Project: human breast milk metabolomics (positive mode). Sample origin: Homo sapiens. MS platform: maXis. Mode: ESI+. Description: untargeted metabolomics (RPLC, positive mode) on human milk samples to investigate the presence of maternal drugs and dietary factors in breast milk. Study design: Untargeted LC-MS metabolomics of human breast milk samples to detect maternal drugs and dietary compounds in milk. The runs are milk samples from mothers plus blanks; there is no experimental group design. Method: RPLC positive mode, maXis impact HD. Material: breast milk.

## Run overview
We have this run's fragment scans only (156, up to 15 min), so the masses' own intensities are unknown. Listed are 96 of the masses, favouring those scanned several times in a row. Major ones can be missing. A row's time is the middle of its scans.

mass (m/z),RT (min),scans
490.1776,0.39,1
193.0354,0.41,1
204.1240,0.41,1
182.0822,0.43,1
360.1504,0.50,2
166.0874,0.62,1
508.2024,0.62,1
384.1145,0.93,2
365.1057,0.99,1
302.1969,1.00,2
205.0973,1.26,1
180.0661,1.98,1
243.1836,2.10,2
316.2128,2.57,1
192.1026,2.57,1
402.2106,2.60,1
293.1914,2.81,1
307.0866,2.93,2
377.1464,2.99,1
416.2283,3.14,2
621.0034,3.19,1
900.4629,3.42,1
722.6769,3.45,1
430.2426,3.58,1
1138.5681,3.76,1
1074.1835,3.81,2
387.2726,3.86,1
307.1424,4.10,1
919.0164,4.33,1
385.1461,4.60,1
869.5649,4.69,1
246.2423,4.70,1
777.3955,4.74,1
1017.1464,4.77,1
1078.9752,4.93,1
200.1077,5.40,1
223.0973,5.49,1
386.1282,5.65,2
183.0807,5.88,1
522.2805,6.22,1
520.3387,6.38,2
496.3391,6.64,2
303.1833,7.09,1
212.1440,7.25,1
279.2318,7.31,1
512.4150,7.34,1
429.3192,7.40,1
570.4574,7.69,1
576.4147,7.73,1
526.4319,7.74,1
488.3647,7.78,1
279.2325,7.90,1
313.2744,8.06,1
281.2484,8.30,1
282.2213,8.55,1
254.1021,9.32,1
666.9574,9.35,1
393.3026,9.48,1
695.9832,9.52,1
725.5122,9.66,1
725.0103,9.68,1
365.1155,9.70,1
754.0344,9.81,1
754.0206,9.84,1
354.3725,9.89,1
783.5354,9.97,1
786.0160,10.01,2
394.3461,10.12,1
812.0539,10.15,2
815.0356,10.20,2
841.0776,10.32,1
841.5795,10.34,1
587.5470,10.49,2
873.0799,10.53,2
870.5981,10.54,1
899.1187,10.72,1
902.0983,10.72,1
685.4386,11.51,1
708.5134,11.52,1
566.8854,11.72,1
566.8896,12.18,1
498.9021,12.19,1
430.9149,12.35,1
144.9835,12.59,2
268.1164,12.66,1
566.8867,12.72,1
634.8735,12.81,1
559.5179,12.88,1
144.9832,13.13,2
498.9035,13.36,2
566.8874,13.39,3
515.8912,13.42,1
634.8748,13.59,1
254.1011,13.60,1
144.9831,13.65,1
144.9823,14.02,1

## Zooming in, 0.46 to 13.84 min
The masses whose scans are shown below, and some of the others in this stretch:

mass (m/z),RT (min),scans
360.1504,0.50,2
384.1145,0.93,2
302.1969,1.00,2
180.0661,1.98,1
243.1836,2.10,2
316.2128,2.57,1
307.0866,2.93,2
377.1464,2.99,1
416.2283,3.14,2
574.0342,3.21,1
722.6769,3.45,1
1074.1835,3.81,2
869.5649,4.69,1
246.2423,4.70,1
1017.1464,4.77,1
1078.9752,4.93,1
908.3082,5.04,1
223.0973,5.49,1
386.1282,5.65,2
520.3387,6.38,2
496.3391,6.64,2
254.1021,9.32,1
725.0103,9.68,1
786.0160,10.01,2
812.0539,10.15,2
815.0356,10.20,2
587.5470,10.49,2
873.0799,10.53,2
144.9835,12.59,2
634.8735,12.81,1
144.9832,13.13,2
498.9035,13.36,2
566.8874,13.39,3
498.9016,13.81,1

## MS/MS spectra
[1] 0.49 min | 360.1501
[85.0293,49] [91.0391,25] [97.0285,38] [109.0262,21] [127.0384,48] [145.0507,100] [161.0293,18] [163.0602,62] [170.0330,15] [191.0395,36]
Ion C12H26NO11+, likely [M+NH4]+ of C12H22O11; structure open. Class: Organooxygen compounds.
Peaks: 85.0293 C4H5O2+; 91.0391 C3H7O3+; 97.0285 C5H5O2+; 127.0384 C6H7O3+; 145.0507 C6H9O4+; 163.0602 C6H11O5+

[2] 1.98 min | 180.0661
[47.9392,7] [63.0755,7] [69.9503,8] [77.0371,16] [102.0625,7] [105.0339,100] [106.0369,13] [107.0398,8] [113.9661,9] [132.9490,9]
Ion formula C9H10NO3+; adduct and structure open.
Peaks: 77.0371 C6H5+; 105.0339 C7H5O+ loss of C2H5NO2

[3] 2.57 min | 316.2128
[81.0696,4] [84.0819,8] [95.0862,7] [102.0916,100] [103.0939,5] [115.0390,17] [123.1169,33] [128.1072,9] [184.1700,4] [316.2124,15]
Ion C16H30NO5+, likely [M+H]+ of C16H29NO5; structure open. Class: Fatty Acyls.
Peaks: 84.0819 C5H10N+; 95.0862 C7H11+; 102.0916 C5H12NO+; 115.0390 C5H7O3+; 123.1169 C9H15+; 128.1072 C7H14NO+; 184.1700 C11H22NO+; 316.2124 C16H30NO5+ (precursor)
Candidates for C16H29NO5 [M+H]+, with the chance of each: COC(=O)CCC(=O)OCCN1C(C)(C)CC(O)CC1(C)C (11%); CC1(C)CC(OC(=O)CCCC(=O)O)CC(C)(C)N1CCO (in silico) (3%); COC(=O)CCC(=O)OC1CC(C)(C)N(CCO)C(C)(C)C1 (in silico) (3%); none of these (83%)

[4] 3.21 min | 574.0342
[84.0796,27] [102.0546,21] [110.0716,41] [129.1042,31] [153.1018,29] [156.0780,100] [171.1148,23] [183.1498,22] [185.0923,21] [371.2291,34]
Low-mass fragments fit 129.1042 C6H13N2O+, 102.0546 C4H8NO2+, 84.0796 C5H10N+. Often a marker: 84.0796 (lysine or pipecolate immonium); isomers are possible.

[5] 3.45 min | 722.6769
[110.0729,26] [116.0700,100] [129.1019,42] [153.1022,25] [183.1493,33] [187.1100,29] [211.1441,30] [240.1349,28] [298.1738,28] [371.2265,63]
Low-mass fragments fit 116.0700 C5H10NO2+. Ranked ion formulas (unconfirmed): C44H88N3O4+ 0.42.

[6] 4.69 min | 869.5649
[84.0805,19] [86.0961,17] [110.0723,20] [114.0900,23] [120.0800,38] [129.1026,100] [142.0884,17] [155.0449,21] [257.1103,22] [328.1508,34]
Low-mass fragments fit 86.0961 C5H12N+, 84.0805 C5H10N+. Often a marker: 86.0961 (leucine or isoleucine immonium), 84.0805 (lysine or pipecolate immonium); isomers are possible.

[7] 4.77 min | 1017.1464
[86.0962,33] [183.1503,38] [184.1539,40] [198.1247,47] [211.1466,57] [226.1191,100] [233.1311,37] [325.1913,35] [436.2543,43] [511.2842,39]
Low-mass fragments fit 86.0962 C5H12N+. Often a marker: 86.0962 (leucine or isoleucine immonium); isomers are possible.

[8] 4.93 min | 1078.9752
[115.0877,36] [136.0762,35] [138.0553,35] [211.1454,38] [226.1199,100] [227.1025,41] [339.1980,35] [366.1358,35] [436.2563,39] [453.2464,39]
Low-mass fragments fit 115.0877 C5H11N2O+.

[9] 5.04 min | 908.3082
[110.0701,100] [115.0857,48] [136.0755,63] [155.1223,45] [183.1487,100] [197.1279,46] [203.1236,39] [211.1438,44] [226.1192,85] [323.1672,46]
Low-mass fragments fit 115.0857 C5H11N2O+.

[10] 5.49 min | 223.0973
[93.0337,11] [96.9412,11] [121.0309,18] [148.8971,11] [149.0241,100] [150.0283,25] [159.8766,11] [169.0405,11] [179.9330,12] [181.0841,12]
Ion formula C12H15O4+; adduct and structure open.
Peaks: 93.0337 C6H5O+; 149.0241 C8H5O3+ loss of C4H10O
Candidates for C12H14O4 [M+H]+, with the chance of each: Diethyl phthalate, CCOC(=O)c1ccccc1C(=O)OCC (23%); Monobutyl phthalate, CCCCOC(=O)c1ccccc1C(=O)O (11%); none of these (66%)

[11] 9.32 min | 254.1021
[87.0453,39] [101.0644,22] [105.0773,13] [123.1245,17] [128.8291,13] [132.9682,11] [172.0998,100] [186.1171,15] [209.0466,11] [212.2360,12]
Low-mass fragments fit 87.0453 C4H7O2+.

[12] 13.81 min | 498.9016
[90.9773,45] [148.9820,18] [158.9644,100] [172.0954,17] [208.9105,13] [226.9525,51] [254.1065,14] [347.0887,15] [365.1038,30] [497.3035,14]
Not annotated.

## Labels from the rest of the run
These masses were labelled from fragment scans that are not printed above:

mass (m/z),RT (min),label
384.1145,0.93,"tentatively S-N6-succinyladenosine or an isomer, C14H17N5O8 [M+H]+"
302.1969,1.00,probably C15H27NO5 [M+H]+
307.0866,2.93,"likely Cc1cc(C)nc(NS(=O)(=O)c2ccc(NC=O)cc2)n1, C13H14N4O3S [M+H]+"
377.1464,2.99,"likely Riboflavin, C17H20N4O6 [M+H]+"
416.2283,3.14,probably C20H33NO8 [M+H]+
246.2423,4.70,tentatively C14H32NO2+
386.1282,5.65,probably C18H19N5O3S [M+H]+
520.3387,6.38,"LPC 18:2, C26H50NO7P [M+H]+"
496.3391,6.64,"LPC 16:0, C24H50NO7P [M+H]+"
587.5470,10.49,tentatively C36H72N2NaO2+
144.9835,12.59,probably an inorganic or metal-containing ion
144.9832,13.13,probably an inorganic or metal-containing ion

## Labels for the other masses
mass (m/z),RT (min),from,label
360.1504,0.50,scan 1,probably C12H22O11 [M+NH4]+
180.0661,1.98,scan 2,C9H10NO3+
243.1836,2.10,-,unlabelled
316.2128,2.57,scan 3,probably C16H29NO5 [M+H]+
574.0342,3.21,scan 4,unlabelled
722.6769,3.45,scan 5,unlabelled
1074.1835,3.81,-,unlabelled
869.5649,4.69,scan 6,unlabelled
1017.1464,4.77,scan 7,unlabelled
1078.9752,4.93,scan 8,unlabelled
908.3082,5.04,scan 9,unlabelled
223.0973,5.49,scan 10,C12H15O4+
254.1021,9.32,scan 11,unlabelled
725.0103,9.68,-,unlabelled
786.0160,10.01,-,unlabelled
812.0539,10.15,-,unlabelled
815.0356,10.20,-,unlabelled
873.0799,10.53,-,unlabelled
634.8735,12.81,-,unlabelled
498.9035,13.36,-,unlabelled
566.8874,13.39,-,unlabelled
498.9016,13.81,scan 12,unlabelled